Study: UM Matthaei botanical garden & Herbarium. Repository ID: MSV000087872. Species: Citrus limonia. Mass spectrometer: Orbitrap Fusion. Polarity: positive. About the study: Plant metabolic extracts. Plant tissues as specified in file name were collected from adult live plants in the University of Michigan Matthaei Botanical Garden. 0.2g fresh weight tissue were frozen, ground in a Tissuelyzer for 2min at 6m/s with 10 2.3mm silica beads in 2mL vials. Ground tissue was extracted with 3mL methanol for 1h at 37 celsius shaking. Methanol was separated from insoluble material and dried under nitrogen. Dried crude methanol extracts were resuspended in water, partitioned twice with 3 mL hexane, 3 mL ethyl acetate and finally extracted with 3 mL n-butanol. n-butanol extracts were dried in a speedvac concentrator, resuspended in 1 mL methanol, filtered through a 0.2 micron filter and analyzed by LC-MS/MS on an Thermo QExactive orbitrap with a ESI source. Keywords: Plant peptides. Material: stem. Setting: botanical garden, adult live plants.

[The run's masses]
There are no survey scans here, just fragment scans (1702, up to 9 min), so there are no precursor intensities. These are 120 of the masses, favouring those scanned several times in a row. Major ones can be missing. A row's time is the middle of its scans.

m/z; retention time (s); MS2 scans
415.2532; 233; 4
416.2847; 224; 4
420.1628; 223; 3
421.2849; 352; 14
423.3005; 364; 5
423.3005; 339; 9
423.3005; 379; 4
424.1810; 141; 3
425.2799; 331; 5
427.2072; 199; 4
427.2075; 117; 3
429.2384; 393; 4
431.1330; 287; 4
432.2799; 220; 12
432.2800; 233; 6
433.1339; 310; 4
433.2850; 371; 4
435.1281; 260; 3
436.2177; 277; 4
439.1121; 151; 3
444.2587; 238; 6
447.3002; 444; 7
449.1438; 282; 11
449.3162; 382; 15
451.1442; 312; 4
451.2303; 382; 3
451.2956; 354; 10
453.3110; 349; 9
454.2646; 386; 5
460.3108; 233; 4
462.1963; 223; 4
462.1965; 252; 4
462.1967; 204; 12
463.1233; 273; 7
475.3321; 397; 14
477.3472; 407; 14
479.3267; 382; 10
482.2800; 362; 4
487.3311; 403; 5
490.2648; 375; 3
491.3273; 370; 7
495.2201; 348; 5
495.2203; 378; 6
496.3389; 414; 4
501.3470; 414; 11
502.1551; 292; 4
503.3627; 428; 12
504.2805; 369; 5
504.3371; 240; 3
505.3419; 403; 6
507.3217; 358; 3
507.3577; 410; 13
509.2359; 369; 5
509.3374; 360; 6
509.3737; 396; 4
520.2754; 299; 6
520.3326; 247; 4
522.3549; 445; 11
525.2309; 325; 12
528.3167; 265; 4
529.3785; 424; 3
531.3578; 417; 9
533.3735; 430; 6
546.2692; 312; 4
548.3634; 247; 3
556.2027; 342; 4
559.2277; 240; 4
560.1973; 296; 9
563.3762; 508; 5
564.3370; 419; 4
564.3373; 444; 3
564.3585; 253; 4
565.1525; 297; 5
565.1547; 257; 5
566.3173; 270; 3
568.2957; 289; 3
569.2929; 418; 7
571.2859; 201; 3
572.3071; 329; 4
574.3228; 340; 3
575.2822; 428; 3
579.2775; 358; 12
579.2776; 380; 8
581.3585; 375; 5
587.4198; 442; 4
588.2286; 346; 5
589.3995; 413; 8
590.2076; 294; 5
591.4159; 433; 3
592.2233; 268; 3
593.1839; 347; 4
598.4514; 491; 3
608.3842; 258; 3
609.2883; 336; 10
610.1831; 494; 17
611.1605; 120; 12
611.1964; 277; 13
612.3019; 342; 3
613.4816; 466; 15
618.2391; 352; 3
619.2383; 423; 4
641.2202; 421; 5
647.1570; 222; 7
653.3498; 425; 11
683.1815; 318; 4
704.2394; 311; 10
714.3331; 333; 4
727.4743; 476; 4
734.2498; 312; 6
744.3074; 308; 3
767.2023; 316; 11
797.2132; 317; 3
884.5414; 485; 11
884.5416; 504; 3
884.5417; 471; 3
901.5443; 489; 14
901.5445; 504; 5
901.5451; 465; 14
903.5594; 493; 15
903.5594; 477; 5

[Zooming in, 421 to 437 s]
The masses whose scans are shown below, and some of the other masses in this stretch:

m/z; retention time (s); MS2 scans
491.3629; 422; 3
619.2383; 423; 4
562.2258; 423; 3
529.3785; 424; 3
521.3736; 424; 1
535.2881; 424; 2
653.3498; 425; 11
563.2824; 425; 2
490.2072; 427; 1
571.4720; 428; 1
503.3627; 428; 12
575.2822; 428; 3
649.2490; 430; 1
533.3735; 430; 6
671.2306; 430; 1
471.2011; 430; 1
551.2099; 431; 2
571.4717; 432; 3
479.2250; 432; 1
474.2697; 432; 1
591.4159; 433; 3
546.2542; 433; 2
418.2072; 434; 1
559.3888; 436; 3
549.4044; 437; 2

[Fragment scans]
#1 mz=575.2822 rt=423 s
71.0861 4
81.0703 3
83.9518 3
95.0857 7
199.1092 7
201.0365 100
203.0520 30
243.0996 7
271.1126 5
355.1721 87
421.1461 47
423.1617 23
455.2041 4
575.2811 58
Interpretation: Ion formula probably C29H44NaO10+. (p = 0.70).
Peaks:
m/z 575.2811 C29H44NaO10+ (precursor)
m/z 423.1617 C19H28NaO9+
m/z 421.1461 C19H26NaO9+
m/z 355.1721 C16H28NaO7+
m/z 271.1126 C20H15O+
m/z 243.0996 C13H16NaO3+
m/z 203.0520 C6H12NaO6+
m/z 201.0365 C6H10NaO6+
m/z 199.1092 C12H16NaO+
m/z 95.0857 C7H11+
m/z 71.0861 C5H11+

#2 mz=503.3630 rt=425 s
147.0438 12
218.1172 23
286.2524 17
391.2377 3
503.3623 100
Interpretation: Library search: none. Ranked ion formulas (unconfirmed): C33H47N2O2+ 0.88. If right, neutral C33H46N2O2, [M+H]+. Assuming C33H47N2O2+: fragment formulas: 391.2377 C25H31N2O2+, 286.2524 C20H32N+, 218.1172 C13H16NO2+, 147.0438 C9H7O2+.

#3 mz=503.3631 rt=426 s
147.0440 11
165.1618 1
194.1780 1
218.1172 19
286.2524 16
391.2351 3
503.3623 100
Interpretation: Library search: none. Ranked ion formulas (unconfirmed): C33H47N2O2+ 0.73. If right, neutral C33H46N2O2, [M+H]+. Assuming C33H47N2O2+: fragments: 286.2524 C20H32N+, 218.1172 C13H16NO2+, 147.0440 C9H7O2+.

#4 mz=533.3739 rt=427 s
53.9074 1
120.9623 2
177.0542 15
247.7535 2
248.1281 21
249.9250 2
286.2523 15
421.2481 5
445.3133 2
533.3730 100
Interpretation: Ion formula probably C34H49N2O3+. (p = 0.60).
Peaks:
m/z 533.3730 C34H49N2O3+ (precursor)
m/z 421.2481 C26H33N2O3+
m/z 286.2523 C20H32N+
m/z 248.1281 C14H18NO3+
m/z 177.0542 C10H9O3+

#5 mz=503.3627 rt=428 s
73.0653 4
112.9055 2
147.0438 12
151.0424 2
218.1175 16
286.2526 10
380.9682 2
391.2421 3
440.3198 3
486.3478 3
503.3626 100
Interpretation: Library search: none. Ranked ion formulas (unconfirmed): C33H47N2O2+ 0.81. If right, neutral C33H46N2O2, [M+H]+. Assuming C33H47N2O2+: assigned ions: 286.2526 C20H32N+, 218.1175 C13H16NO2+, 147.0438 C9H7O2+, 73.0653 C4H9O+.

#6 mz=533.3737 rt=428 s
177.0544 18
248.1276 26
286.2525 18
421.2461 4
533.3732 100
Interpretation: Ion formula probably C34H49N2O3+. (p = 0.60).
Peaks:
m/z 533.3732 C34H49N2O3+ (precursor)
m/z 286.2525 C20H32N+
m/z 248.1276 C14H18NO3+
m/z 177.0544 C10H9O3+

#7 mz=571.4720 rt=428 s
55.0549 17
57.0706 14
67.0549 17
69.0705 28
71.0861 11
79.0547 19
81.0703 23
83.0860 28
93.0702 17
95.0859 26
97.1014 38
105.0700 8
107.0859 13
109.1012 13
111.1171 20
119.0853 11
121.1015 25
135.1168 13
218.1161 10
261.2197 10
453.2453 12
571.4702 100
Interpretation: Ion formula probably C37H63O4+.
Peaks:
m/z 571.4702 C37H63O4+ (precursor)
m/z 135.1168 C10H15+
m/z 121.1015 C9H13+
m/z 119.0853 C9H11+
m/z 111.1171 C8H15+
m/z 109.1012 C8H13+
m/z 107.0859 C8H11+
m/z 105.0700 C8H9+
m/z 97.1014 C7H13+
m/z 95.0859 C7H11+
m/z 93.0702 C7H9+
m/z 83.0860 C6H11+
m/z 81.0703 C6H9+
m/z 79.0547 C6H7+
m/z 71.0861 C5H11+
m/z 69.0705 C5H9+
m/z 67.0549 C5H7+
m/z 57.0706 C4H9+
m/z 55.0549 C4H7+

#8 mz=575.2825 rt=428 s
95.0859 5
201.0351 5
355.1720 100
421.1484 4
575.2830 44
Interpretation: Ion formula probably C29H44NaO10+. (p = 0.51).
Peaks:
m/z 575.2830 C29H44NaO10+ (precursor)
m/z 355.1720 C16H28NaO7+
m/z 95.0859 C7H11+

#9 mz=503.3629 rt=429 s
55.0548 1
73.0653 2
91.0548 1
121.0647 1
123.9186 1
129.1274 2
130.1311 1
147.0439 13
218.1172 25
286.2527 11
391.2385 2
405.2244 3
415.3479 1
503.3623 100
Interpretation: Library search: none. Ranked ion formulas (unconfirmed): C33H47N2O2+ 0.87. If right, neutral C33H46N2O2, [M+H]+. Assuming C33H47N2O2+: assigned ions: 391.2385 C25H31N2O2+, 286.2527 C20H32N+, 218.1172 C13H16NO2+, 147.0439 C9H7O2+, 129.1274 C8H17O+, 121.0647 C8H9O+, 73.0653 C4H9O+, 55.0548 C4H7+.

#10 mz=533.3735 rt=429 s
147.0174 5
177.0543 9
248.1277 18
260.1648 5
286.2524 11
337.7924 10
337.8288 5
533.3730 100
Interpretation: Ion formula probably C34H49N2O3+. (p = 0.60).
Peaks:
m/z 533.3730 C34H49N2O3+ (precursor)
m/z 286.2524 C20H32N+
m/z 260.1648 C16H22NO2+
m/z 248.1277 C14H18NO3+
m/z 177.0543 C10H9O3+

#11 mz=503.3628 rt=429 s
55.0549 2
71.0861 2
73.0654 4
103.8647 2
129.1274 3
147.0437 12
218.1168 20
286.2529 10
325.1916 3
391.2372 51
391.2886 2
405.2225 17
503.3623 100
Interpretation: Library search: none. No formula scored well. By mass alone: 129.1274 C8H17O+, 73.0654 C4H9O+.

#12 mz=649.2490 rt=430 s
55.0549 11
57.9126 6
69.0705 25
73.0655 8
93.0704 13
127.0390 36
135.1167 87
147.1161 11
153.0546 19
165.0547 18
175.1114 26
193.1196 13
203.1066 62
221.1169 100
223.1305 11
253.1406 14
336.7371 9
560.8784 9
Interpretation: Ion formula probably C32H41O14+. (p = 0.70).
Peaks:
m/z 221.1169 C13H17O3+
m/z 203.1066 C13H15O2+
m/z 175.1114 C12H15O+
m/z 165.0547 C9H9O3+
m/z 153.0546 C8H9O3+
m/z 147.1161 C11H15+
m/z 135.1167 C10H15+
m/z 127.0390 C6H7O3+
m/z 93.0704 C7H9+
m/z 73.0655 C4H9O+
m/z 69.0705 C5H9+
m/z 55.0549 C4H7+

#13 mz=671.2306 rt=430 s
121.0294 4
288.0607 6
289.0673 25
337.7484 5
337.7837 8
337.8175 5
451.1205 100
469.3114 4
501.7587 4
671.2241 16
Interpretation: Ion formula probably C32H40NaO14+. (p = 0.56).
Peaks:
m/z 671.2241 C32H40NaO14+ (precursor)
m/z 451.1205 C19H24NaO11+

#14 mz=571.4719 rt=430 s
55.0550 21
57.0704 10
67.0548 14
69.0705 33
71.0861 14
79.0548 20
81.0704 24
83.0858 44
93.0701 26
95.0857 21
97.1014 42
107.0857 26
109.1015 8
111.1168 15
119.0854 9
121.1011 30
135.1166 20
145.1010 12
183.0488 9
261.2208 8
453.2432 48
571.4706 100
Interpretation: Composition C37H63O4+; not identified further. (p = 0.99).
Peaks:
m/z 571.4706 C37H63O4+ (precursor)
m/z 261.2208 C18H29O+
m/z 145.1010 C11H13+
m/z 135.1166 C10H15+
m/z 121.1011 C9H13+
m/z 119.0854 C9H11+
m/z 111.1168 C8H15+
m/z 109.1015 C8H13+
m/z 107.0857 C8H11+
m/z 97.1014 C7H13+
m/z 95.0857 C7H11+
m/z 93.0701 C7H9+
m/z 83.0858 C6H11+
m/z 81.0704 C6H9+
m/z 79.0548 C6H7+
m/z 71.0861 C5H11+
m/z 69.0705 C5H9+
m/z 67.0548 C5H7+
m/z 57.0704 C4H9+
m/z 55.0550 C4H7+

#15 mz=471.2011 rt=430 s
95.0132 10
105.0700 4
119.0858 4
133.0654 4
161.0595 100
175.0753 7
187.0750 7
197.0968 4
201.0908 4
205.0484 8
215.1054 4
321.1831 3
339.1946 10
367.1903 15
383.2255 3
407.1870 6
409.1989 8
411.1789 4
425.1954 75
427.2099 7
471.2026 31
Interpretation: [M+H]+, C26H30O8, CC1(C)OC2CC(=O)OCC23C1CC(=O)C1(C)C3CCC2(C)C(c3ccoc3)OC(=O)C3OC321, Limonin [level 2].
Peaks:
m/z 471.2026 C26H31O8+ (precursor)
m/z 425.1954 C25H29O6+ loss of CH2O2
m/z 407.1870 C25H27O5+ loss of CH2O2 + H2O
m/z 367.1903 C23H27O4+
m/z 201.0908 C13H13O2+
m/z 197.0968 C14H13O+
m/z 187.0750 C12H11O2+
m/z 175.0753 C11H11O2+
m/z 161.0595 C10H9O2+
m/z 133.0654 C9H9O+
m/z 119.0858 C9H11+
m/z 105.0700 C8H9+
m/z 95.0132 C5H3O2+

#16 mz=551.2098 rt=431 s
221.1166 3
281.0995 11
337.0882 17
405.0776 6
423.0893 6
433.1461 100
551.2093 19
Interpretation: Ion formula probably C25H36NaO12+. (p = 0.58).
Peaks:
m/z 551.2093 C25H36NaO12+ (precursor)
m/z 433.1461 C20H26NaO9+
m/z 423.0893 C17H20NaO11+
m/z 281.0995 C12H18NaO6+

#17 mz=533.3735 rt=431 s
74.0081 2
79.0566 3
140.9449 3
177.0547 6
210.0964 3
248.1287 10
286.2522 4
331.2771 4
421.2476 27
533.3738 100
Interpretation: Ion formula probably C34H49N2O3+. (p = 0.60).
Peaks:
m/z 533.3738 C34H49N2O3+ (precursor)
m/z 421.2476 C26H33N2O3+
m/z 286.2522 C20H32N+
m/z 248.1287 C14H18NO3+
m/z 177.0547 C10H9O3+

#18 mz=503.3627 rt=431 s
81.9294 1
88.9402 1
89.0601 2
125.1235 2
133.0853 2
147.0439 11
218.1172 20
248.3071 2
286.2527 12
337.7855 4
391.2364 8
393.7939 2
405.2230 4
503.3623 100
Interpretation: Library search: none. Ranked ion formulas (unconfirmed): C33H47N2O2+ 0.53. If right, neutral C33H46N2O2, [M+H]+. Assuming C33H47N2O2+: assigned product ions: 286.2527 C20H32N+, 218.1172 C13H16NO2+, 147.0439 C9H7O2+.

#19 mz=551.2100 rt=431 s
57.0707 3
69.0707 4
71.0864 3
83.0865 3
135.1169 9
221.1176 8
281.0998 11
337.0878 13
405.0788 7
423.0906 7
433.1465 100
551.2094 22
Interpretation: Ion formula probably C25H36NaO12+. (p = 0.58).
Peaks:
m/z 551.2094 C25H36NaO12+ (precursor)
m/z 433.1465 C20H26NaO9+
m/z 423.0906 C17H20NaO11+
m/z 405.0788 C17H18NaO10+
m/z 281.0998 C12H18NaO6+
m/z 221.1176 C13H17O3+
m/z 135.1169 C10H15+

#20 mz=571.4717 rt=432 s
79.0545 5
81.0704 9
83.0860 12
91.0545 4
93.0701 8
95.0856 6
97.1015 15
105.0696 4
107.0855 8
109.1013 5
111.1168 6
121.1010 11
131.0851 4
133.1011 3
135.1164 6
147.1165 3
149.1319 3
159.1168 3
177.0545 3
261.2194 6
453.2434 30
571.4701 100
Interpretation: Composition C37H63O4+; not identified further. (p = 0.95).
Peaks:
m/z 571.4701 C37H63O4+ (precursor)
m/z 177.0545 C10H9O3+
m/z 159.1168 C12H15+
m/z 149.1319 C11H17+
m/z 147.1165 C11H15+
m/z 135.1164 C10H15+
m/z 133.1011 C10H13+
m/z 131.0851 C10H11+
m/z 121.1010 C9H13+
m/z 111.1168 C8H15+
m/z 109.1013 C8H13+
m/z 107.0855 C8H11+
m/z 105.0696 C8H9+
m/z 97.1015 C7H13+
m/z 95.0856 C7H11+
m/z 93.0701 C7H9+
m/z 91.0545 C7H7+
m/z 83.0860 C6H11+
m/z 81.0704 C6H9+
m/z 79.0545 C6H7+

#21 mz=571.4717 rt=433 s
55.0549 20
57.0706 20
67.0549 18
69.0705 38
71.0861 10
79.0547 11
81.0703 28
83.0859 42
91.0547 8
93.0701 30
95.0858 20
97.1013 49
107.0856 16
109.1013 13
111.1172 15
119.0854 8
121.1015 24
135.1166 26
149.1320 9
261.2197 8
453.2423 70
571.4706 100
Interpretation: Composition C37H63O4+; not identified further. (p = 0.99).
Peaks:
m/z 571.4706 C37H63O4+ (precursor)
m/z 149.1320 C11H17+
m/z 135.1166 C10H15+
m/z 121.1015 C9H13+
m/z 119.0854 C9H11+
m/z 111.1172 C8H15+
m/z 109.1013 C8H13+
m/z 107.0856 C8H11+
m/z 97.1013 C7H13+
m/z 95.0858 C7H11+
m/z 93.0701 C7H9+
m/z 91.0547 C7H7+
m/z 83.0859 C6H11+
m/z 81.0703 C6H9+
m/z 79.0547 C6H7+
m/z 71.0861 C5H11+
m/z 69.0705 C5H9+
m/z 67.0549 C5H7+
m/z 57.0706 C4H9+
m/z 55.0549 C4H7+

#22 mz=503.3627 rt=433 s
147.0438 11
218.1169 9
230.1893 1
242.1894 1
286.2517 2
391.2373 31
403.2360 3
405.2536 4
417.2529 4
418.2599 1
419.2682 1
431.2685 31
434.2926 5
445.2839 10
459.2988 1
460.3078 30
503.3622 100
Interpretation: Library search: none. Ranked ion formulas (unconfirmed): C33H47N2O2+ 0.73. If right, neutral C33H46N2O2, [M+H]+. Assuming C33H47N2O2+: fragment formulas: 445.2839 C29H37N2O2+, 431.2685 C28H35N2O2+, 417.2529 C27H33N2O2+, 405.2536 C26H33N2O2+, 391.2373 C25H31N2O2+, 218.1169 C13H16NO2+, 147.0438 C9H7O2+.

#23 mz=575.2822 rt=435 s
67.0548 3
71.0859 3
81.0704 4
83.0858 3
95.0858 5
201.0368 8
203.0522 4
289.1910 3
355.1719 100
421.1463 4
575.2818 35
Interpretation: Ion formula probably C29H44NaO10+. (p = 0.51).
Peaks:
m/z 575.2818 C29H44NaO10+ (precursor)
m/z 355.1719 C16H28NaO7+
m/z 201.0368 C6H10NaO6+
m/z 95.0858 C7H11+

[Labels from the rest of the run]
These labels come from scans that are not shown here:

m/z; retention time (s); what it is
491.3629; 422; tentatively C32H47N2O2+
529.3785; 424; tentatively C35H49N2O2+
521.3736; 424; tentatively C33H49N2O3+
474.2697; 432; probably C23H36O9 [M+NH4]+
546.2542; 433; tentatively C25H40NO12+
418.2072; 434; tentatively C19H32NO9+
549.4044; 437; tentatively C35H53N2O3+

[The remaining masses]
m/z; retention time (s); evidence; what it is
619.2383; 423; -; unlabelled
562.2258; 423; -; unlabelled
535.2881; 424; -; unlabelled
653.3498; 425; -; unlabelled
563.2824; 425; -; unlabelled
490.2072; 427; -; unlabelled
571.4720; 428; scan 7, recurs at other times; tentatively C37H63O4+ (perhaps background, or a peak's tail)
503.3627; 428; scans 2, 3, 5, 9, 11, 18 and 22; unlabelled
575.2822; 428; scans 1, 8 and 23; tentatively C29H44NaO10+
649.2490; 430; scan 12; tentatively C32H41O14+
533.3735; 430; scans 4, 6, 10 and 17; tentatively C34H49N2O3+
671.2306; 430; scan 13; tentatively C32H40NaO14+
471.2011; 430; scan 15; putatively Limonin, C26H30O8 [M+H]+
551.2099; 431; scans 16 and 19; tentatively C25H36NaO12+
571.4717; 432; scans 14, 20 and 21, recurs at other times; C37H63O4+ (perhaps background, or a peak's tail)
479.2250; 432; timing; probably [M+Na]+ of the molecule that gives 474.2697 (C23H36O9)
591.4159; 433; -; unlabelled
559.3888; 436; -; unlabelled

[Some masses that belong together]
- At 432 s, 2 masses probably come from one molecule, C23H36O9: 474.2697 [M+NH4]+ and 479.2250 [M+Na]+.